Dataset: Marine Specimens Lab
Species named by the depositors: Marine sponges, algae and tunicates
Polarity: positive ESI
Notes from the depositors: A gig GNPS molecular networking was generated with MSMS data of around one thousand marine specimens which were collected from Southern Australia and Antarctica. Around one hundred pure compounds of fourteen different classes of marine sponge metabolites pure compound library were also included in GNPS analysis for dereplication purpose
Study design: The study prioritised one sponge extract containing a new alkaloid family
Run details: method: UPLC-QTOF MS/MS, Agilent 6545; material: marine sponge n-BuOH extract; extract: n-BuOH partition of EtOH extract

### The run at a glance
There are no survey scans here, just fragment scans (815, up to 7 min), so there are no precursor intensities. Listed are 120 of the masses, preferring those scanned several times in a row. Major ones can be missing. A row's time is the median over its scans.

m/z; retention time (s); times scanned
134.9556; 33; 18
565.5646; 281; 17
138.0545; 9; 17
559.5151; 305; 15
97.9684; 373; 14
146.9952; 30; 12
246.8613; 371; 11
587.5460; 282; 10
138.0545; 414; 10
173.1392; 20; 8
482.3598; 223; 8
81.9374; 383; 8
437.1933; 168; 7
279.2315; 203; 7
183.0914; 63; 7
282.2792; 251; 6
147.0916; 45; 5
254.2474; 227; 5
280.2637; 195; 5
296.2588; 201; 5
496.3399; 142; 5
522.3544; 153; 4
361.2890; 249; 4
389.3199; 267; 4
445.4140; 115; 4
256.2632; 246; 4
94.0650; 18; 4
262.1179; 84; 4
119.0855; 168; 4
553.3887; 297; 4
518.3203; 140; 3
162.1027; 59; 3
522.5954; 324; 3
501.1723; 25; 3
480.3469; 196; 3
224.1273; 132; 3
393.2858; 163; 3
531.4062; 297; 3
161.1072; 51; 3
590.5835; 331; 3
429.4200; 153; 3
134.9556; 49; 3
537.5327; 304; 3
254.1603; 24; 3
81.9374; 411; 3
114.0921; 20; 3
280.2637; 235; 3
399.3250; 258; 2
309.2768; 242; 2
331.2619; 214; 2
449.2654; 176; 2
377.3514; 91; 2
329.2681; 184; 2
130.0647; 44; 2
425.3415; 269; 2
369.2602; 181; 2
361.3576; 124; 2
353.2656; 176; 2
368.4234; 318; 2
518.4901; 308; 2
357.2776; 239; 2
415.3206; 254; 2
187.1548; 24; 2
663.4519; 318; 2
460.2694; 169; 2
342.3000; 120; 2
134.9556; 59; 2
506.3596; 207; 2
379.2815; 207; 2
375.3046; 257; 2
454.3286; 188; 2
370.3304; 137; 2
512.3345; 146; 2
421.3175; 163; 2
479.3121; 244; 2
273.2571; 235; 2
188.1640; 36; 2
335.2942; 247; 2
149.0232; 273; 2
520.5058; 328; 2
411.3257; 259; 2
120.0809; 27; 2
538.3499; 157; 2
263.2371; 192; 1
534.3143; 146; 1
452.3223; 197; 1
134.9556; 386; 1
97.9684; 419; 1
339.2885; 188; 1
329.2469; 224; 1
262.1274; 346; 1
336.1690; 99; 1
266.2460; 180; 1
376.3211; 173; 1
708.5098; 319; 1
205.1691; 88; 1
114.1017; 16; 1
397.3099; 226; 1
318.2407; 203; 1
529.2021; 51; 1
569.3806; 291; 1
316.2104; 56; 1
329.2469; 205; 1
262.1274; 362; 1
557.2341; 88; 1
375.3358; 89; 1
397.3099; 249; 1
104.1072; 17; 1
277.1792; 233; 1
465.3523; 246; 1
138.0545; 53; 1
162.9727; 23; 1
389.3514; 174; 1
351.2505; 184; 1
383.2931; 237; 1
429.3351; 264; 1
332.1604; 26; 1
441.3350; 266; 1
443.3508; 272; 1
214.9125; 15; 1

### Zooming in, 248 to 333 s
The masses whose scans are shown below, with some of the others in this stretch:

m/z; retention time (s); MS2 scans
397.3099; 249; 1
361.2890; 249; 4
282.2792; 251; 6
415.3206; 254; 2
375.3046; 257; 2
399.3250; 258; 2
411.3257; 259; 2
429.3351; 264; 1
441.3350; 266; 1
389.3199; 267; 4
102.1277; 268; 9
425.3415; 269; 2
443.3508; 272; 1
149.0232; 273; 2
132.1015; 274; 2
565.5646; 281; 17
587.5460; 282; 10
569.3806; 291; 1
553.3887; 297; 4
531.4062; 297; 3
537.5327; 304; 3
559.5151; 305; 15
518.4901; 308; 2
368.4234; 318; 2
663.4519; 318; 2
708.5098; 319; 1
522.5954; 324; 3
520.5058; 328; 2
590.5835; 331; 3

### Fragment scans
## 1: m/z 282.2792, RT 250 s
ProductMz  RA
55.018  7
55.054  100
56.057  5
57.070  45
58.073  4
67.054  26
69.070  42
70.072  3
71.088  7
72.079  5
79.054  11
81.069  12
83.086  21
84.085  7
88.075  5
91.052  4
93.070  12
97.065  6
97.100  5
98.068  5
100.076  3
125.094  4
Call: Ion formula C18H36NO+; adduct and structure open. Likely class: Fatty Acyls.
Fragment ions: 55.018 C3H3O+; 55.054 C4H7+; 57.070 C4H9+; 67.054 C5H7+; 69.070 C5H9+; 72.079 C4H10N+; 79.054 C6H7+; 81.069 C6H9+; 83.086 C6H11+; 88.075 C4H10NO+; 93.070 C7H9+; 97.065 C6H9O+; 97.100 C7H13+

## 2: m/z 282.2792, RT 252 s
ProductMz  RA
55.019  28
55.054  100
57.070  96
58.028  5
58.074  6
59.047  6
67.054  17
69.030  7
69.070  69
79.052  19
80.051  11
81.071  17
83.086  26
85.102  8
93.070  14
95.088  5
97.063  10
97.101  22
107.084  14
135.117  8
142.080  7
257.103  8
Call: C18H36NO+; most likely C18H35NO as [M+H]+. No structure assigned. Likely class: Fatty Acyls.
Fragment ions: 55.019 C3H3O+; 55.054 C4H7+; 57.070 C4H9+; 58.028 C2H4NO+; 67.054 C5H7+; 69.070 C5H9+; 80.051 C5H6N+; 81.071 C6H9+; 83.086 C6H11+; 85.102 C6H13+; 93.070 C7H9+; 97.101 C7H13+; 107.084 C8H11+; 135.117 C10H15+

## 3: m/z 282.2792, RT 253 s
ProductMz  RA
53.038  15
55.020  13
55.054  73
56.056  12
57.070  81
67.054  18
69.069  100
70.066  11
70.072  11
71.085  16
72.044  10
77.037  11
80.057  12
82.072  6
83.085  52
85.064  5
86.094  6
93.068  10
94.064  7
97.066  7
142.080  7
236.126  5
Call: C18H36NO+; most likely C18H35NO as [M+H]+. No structure assigned. Likely class: Fatty Acyls.
Fragment ions: 53.038 C4H5+; 55.054 C4H7+; 57.070 C4H9+; 67.054 C5H7+; 69.069 C5H9+; 70.066 C4H8N+; 71.085 C5H11+; 72.044 C3H6NO+; 83.085 C6H11+; 85.064 C5H9O+; 93.068 C7H9+; 94.064 C6H8N+; 97.066 C6H9O+

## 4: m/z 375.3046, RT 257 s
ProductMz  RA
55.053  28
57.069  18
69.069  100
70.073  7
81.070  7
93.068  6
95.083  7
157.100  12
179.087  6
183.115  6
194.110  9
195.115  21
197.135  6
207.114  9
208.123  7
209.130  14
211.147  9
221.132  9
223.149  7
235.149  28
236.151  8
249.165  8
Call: Ion formula C28H39+; adduct and structure open.
Fragment ions: 55.053 C4H7+; 57.069 C4H9+; 69.069 C5H9+; 81.070 C6H9+; 157.100 C12H13+; 211.147 C16H19+; 221.132 C17H17+; 223.149 C17H19+; 235.149 C18H19+; 249.165 C19H21+

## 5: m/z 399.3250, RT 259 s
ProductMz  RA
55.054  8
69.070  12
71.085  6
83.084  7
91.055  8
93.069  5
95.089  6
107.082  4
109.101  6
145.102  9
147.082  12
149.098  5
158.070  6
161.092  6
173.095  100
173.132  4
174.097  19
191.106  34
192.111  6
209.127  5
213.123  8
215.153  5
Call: C27H43O2+; most likely C27H42O2 as [M+H]+. No structure assigned. Likely class: Steroids and steroid derivatives.
Fragment ions: 55.054 C4H7+; 69.070 C5H9+; 71.085 C5H11+; 83.084 C6H11+; 91.055 C7H7+; 93.069 C7H9+; 109.101 C8H13+; 145.102 C11H13+; 173.095 C12H13O+; 173.132 C13H17+; 191.106 C12H15O2+
Possible structures for C27H42O2 [M+H]+ (probability): 0.21 CC(C)CCCC(C)C1CCC2C3=C(CCC21C)C1(C)CCC(O)CC1=CC3=O; 0.06 CC(C)CCCC(C)C1CCC2C3=C(CCC21C)C1(C)CCC(=O)C2OC21CC3; 0.73 other

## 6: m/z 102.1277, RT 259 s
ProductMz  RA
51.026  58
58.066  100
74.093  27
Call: C6H16N+; most likely C6H15N as [M+H]+. No structure assigned. Likely class: Organonitrogen compounds. This scan alone may not settle the call.
Fragment ions: 58.066 C3H8N+ (C3H8 lost)
Possible structures for C6H15N [M+H]+ (probability): 0.34 Triethylamine, CCN(CC)CC; 0.10 hexylamine, CCCCCCN; 0.08 1,3-Dimethylbutylamine, CC(C)CC(C)N; 0.48 other

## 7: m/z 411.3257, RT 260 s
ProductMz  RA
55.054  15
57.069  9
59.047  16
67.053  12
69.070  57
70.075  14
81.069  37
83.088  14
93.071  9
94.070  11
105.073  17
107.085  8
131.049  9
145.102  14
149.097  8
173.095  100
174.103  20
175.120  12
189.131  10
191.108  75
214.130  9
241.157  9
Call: C28H43O2+; most likely C28H42O2 as [M+H]+. No structure assigned. Likely class: Steroids and steroid derivatives.
Fragment ions: 55.054 C4H7+; 57.069 C4H9+; 67.053 C5H7+; 69.070 C5H9+; 81.069 C6H9+; 93.071 C7H9+; 107.085 C8H11+; 131.049 C9H7O+; 145.102 C11H13+; 149.097 C10H13O+; 173.095 C12H13O+; 191.108 C12H15O2+; 241.157 C17H21O+
Possible structures (probability): 0.38 CC(C)C(C)C=CC(C)C1CCC2C3=C(CCC21C)C1(C)CCC(O)CC1=CC3=O as [M+H]+; 0.05 Ergosterol peroxide, CC(C)C(C)C=CC(C)C1CCC2C1(C)CCC1C23C=CC2(CC(O)CCC12C)OO3 as [M+H-H2O]+; 0.57 other

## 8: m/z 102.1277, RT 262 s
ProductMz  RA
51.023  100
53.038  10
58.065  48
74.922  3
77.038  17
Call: C6H16N+; most likely C6H15N as [M+H]+. No structure assigned.

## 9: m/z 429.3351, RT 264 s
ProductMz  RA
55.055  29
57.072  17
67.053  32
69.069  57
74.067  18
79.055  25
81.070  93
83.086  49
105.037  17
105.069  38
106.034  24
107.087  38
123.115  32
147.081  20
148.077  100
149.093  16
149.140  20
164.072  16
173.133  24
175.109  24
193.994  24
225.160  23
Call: Ion formula C28H45O3+; adduct and structure open. Some main peaks are unassigned, so the spectrum may be mixed.

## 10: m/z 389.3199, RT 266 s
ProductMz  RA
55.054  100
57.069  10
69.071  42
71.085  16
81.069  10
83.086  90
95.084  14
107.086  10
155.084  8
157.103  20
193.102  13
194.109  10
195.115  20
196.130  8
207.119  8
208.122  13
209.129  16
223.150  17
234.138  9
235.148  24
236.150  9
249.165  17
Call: Tentative composition C29H41+.
Fragment ions: 55.054 C4H7+; 57.069 C4H9+; 69.071 C5H9+; 71.085 C5H11+; 81.069 C6H9+; 83.086 C6H11+; 95.084 C7H11+; 107.086 C8H11+; 155.084 C12H11+; 193.102 C15H13+; 195.115 C15H15+; 235.148 C18H19+; 249.165 C19H21+

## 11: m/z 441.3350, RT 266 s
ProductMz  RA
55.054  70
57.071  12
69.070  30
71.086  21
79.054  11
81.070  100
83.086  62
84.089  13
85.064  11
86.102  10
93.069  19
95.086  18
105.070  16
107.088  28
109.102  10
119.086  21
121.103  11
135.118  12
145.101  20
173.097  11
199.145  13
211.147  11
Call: C29H45O3+; most likely C29H44O3 as [M+H]+. No structure assigned. Likely class: Steroids and steroid derivatives.
Fragment ions: 55.054 C4H7+; 57.071 C4H9+; 69.070 C5H9+; 71.086 C5H11+; 79.054 C6H7+; 81.070 C6H9+; 83.086 C6H11+; 85.064 C5H9O+; 93.069 C7H9+; 95.086 C7H11+; 105.070 C8H9+; 109.102 C8H13+; 119.086 C9H11+; 135.118 C10H15+; 145.101 C11H13+; 173.097 C12H13O+; 211.147 C16H19+

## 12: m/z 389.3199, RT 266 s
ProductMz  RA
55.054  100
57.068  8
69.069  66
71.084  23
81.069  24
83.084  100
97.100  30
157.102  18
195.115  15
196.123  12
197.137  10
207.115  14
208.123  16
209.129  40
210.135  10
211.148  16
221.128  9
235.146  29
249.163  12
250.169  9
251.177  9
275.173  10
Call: Tentative composition C29H41+.
Fragment ions: 55.054 C4H7+; 69.069 C5H9+; 71.084 C5H11+; 81.069 C6H9+; 83.084 C6H11+; 97.100 C7H13+; 157.102 C12H13+; 195.115 C15H15+; 207.115 C16H15+; 211.148 C16H19+; 235.146 C18H19+; 249.163 C19H21+; 251.177 C19H23+

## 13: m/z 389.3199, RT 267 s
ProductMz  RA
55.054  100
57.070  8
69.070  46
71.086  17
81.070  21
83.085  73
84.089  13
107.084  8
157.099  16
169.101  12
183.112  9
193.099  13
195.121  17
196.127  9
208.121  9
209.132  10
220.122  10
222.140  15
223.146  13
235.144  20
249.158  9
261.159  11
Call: Tentative composition C29H41+.
Fragment ions: 55.054 C4H7+; 57.070 C4H9+; 69.070 C5H9+; 71.086 C5H11+; 81.070 C6H9+; 83.085 C6H11+; 107.084 C8H11+; 169.101 C13H13+; 193.099 C15H13+; 209.132 C16H17+; 223.146 C17H19+

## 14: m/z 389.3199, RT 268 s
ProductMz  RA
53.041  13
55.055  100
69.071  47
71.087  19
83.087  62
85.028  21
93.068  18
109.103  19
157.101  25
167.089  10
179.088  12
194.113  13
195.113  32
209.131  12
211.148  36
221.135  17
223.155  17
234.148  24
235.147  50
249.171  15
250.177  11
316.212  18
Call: Tentative composition C29H41+. This scan alone may not settle the call.
Fragment ions: 55.055 C4H7+; 69.071 C5H9+; 83.087 C6H11+; 93.068 C7H9+; 157.101 C12H13+; 209.131 C16H17+; 211.148 C16H19+; 235.147 C18H19+

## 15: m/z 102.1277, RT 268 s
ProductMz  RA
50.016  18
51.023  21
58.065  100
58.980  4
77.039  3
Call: [M+H]+ of C6H15N, probably Triethylamine, CCN(CC)CC. Likely class: Organonitrogen compounds.
Fragment ions: 58.065 C3H8N+ (C3H8 lost)
Possible structures for C6H15N [M+H]+ (probability): 0.76 Triethylamine, CCN(CC)CC; 0.24 other

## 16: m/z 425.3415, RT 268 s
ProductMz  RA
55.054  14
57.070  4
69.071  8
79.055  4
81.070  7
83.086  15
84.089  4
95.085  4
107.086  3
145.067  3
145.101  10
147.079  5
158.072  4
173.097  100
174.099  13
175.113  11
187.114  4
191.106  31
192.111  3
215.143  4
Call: C29H45O2+; most likely C29H44O2 as [M+H]+. No structure assigned. Likely class: Steroids and steroid derivatives.
Fragment ions: 55.054 C4H7+; 69.071 C5H9+; 81.070 C6H9+; 83.086 C6H11+; 95.085 C7H11+; 145.101 C11H13+; 147.079 C10H11O+; 173.097 C12H13O+; 175.113 C12H15O+; 191.106 C12H15O2+
Possible structures for C29H44O2 [M+H]+ (probability): 0.08 CC(C)C(C)C1CC1C(C)C1CCC2C3=C(CCC21C)C1(C)CCC(O)CC1=CC3=O (in silico); 0.08 CCC(C=CC(C)C1CCC2C3=C(CCC21C)C1(C)CCC(O)CC1=CC3=O)C(C)C; 0.06 CC(CCC(C)C1CCC2C3=C(CCC21C)C1(C)CCC(O)CC1=CC3=O)C1CC1C; 0.78 other

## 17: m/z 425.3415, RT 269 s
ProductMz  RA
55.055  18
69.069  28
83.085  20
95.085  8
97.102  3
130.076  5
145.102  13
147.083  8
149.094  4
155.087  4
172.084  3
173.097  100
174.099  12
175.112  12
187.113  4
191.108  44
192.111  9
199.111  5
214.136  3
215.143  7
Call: C29H45O2+; most likely C29H44O2 as [M+H]+. No structure assigned. Likely class: Steroids and steroid derivatives.
Fragment ions: 55.055 C4H7+; 69.069 C5H9+; 83.085 C6H11+; 95.085 C7H11+; 145.102 C11H13+; 173.097 C12H13O+; 175.112 C12H15O+; 191.108 C12H15O2+; 199.111 C14H15O+; 215.143 C15H19O+
Possible structures for C29H44O2 [M+H]+ (probability): 0.08 CC(C)C(C)C1CC1C(C)C1CCC2C3=C(CCC21C)C1(C)CCC(O)CC1=CC3=O (in silico); 0.08 CCC(C=CC(C)C1CCC2C3=C(CCC21C)C1(C)CCC(O)CC1=CC3=O)C(C)C; 0.06 CC(CCC(C)C1CCC2C3=C(CCC21C)C1(C)CCC(O)CC1=CC3=O)C1CC1C; 0.78 other

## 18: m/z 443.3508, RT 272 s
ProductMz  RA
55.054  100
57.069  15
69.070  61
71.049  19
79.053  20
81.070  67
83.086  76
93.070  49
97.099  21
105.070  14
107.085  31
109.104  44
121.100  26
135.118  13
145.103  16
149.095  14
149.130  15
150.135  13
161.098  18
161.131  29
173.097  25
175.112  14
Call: Tentative composition C29H47O3+.
Fragment ions: 55.054 C4H7+; 57.069 C4H9+; 69.070 C5H9+; 71.049 C4H7O+; 79.053 C6H7+; 81.070 C6H9+; 83.086 C6H11+; 93.070 C7H9+; 105.070 C8H9+; 107.085 C8H11+; 121.100 C9H13+; 135.118 C10H15+; 149.095 C10H13O+; 173.097 C12H13O+; 175.112 C12H15O+

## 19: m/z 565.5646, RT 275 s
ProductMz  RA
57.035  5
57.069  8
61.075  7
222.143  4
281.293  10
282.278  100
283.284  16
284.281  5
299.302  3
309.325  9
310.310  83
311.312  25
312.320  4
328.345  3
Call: [M+H]+ of C36H72N2O2; probably N-[2-(hexadecanoylamino)ethyl]octadecanamide, CCCCCCCCCCCCCCCCCC(=O)NCCNC(=O)CCCCCCCCCCCCCCC or a near isomer.
Fragment ions: 57.069 C4H9+; 61.075 C2H9N2+; 281.293 C18H37N2+; 282.278 C18H36NO+; 309.325 C20H41N2+; 310.310 C20H40NO+

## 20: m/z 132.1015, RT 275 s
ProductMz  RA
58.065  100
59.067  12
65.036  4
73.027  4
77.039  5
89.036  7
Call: Ion formula C6H14NO2+; adduct and structure open. This scan alone may not settle the call.
Fragment ions: 58.065 C3H8N+ (C3H6O2 lost)
Possible structures (probability): 0.30 Alanine betaine, CC(C(=O)[O-])[N+](C)(C)C as [M+H]+; 0.06 (2-methoxy-2-oxoethyl)-trimethylazanium, COC(=O)C[N+](C)(C)C as [M]+; 0.04 Beta-alanine betaine, C[N+](C)(C)CCC(=O)[O-] as [M+H]+; 0.03 (3-hydroxy-2-oxopropyl)-trimethylazanium, C[N+](C)(C)CC(=O)CO as [M]+; 0.57 other

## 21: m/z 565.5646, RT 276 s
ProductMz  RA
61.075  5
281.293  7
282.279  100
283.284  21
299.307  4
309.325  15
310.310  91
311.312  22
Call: [M+H]+ of C36H72N2O2; probably N-[2-(hexadecanoylamino)ethyl]octadecanamide, CCCCCCCCCCCCCCCCCC(=O)NCCNC(=O)CCCCCCCCCCCCCCC or a near isomer.
Fragment ions: 61.075 C2H9N2+; 281.293 C18H37N2+; 282.279 C18H36NO+; 309.325 C20H41N2+; 310.310 C20H40NO+

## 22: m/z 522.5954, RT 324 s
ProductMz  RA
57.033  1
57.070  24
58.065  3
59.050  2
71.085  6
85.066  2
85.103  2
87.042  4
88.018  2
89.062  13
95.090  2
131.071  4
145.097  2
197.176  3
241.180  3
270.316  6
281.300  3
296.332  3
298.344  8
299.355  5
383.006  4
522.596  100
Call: Ion formula C36H76N+; adduct and structure open. Likely class: Organonitrogen compounds.
Fragment ions: 57.070 C4H9+; 58.065 C3H8N+; 71.085 C5H11+; 270.316 C18H40N+; 296.332 C20H42N+; 298.344 C20H44N+; 522.596 precursor
Possible structures for C36H75N [M+H]+ (probability): 0.35 N,N-Didodecyl-1-dodecanamine, CCCCCCCCCCCCN(CCCCCCCCCCCC)CCCCCCCCCCCC; 0.07 16-methyl-N-(16-methylheptadecyl)heptadecan-1-amine, CC(C)CCCCCCCCCCCCCCCNCCCCCCCCCCCCCCCC(C)C; 0.58 other

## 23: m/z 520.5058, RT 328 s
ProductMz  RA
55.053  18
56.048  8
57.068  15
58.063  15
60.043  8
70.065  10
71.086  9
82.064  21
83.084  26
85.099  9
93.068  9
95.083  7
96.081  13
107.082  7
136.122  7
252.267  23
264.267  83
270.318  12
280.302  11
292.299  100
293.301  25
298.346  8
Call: [M+H-H2O]+ of Cer 34:1;O2, C34H67NO3 (rule-based lipid annotation).
Fragment ions: 55.053 C4H7+; 56.048 C3H6N+; 57.068 C4H9+; 60.043 C2H6NO+; 70.065 C4H8N+; 71.086 C5H11+; 82.064 C5H8N+; 96.081 C6H10N+; 252.267 C17H34N+; 264.267 C18H34N+; 280.302 C19H38N+; 292.299 C20H38N+; 298.346 C20H44N+

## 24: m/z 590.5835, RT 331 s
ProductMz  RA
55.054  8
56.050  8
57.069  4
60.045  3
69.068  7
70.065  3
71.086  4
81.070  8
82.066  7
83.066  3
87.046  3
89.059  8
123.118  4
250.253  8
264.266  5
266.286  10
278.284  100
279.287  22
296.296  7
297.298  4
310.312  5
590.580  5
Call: C39H76NO2+; most likely C39H77NO3 as [M+H-H2O]+. No structure assigned. Likely class: Sphingolipids.
Fragment ions: 55.054 C4H7+; 56.050 C3H6N+; 69.068 C5H9+; 71.086 C5H11+; 81.070 C6H9+; 82.066 C5H8N+; 250.253 C17H32N+; 264.266 C18H34N+; 266.286 C18H36N+; 278.284 C19H36N+; 296.296 C19H38NO+; 310.312 C20H40NO+; 590.580 precursor

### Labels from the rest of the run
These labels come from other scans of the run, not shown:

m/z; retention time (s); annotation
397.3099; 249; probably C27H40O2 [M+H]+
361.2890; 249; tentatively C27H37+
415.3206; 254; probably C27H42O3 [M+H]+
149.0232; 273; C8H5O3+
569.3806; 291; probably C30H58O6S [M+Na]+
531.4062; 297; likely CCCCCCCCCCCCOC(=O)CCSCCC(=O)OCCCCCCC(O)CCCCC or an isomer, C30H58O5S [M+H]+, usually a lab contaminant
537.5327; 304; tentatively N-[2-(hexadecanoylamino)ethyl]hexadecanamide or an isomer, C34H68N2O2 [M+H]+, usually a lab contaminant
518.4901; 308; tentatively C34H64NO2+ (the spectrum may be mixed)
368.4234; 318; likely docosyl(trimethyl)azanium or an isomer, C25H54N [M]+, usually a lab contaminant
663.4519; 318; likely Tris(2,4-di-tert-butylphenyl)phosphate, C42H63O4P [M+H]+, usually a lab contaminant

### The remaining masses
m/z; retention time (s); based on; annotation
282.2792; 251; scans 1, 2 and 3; probably C18H35NO [M+H]+
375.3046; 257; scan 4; C28H39+
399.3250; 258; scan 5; probably C27H42O2 [M+H]+
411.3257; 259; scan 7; probably C28H42O2 [M+H]+
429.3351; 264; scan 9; probably C28H45O3+ (the spectrum may be mixed)
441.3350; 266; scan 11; probably C29H44O3 [M+H]+
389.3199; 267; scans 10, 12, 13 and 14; tentatively C29H41+
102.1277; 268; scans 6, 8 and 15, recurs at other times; likely Triethylamine, C6H15N [M+H]+, usually a lab contaminant (perhaps background, or a peak's tail)
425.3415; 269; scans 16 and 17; probably C29H44O2 [M+H]+
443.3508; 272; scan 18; tentatively C29H47O3+
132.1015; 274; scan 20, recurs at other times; probably C6H14NO2+ (perhaps background, or a peak's tail)
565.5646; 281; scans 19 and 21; likely N-[2-(hexadecanoylamino)ethyl]octadecanamide or an isomer, C36H72N2O2 [M+H]+, usually a lab contaminant
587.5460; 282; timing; probably [M+Na]+ of the molecule that gives 565.5646 (likely N-[2-(hexadecanoylamino)ethyl]octadecanamide or an isomer), usually a lab contaminant
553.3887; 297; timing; probably [M+Na]+ of the molecule that gives 531.4062 (likely CCCCCCCCCCCCOC(=O)CCSCCC(=O)OCCCCCCC(O)CCCCC or an isomer), usually a lab contaminant
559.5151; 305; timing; probably [M+Na]+ of the molecule that gives 537.5327 (tentatively N-[2-(hexadecanoylamino)ethyl]hexadecanamide or an isomer), usually a lab contaminant
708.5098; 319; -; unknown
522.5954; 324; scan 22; C36H76N+
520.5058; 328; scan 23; Cer 34:1;O2, C34H67NO3 [M+H-H2O]+
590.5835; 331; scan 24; probably C39H77NO3 [M+H-H2O]+

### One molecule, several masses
- At 281 s, 2 masses probably come from one molecule, likely N-[2-(hexadecanoylamino)ethyl]octadecanamide or an isomer (C36H72N2O2), usually a lab contaminant: 565.5646 [M+H]+ and 587.5460 [M+Na]+.
- At 297 s, 2 masses probably come from one molecule, likely CCCCCCCCCCCCOC(=O)CCSCCC(=O)OCCCCCCC(O)CCCCC or an isomer (C30H58O5S), usually a lab contaminant: 531.4062 [M+H]+ and 553.3887 [M+Na]+.
- At 304 s, 2 masses probably come from one molecule, tentatively N-[2-(hexadecanoylamino)ethyl]hexadecanamide or an isomer (C34H68N2O2), usually a lab contaminant: 537.5327 [M+H]+ and 559.5151 [M+Na]+.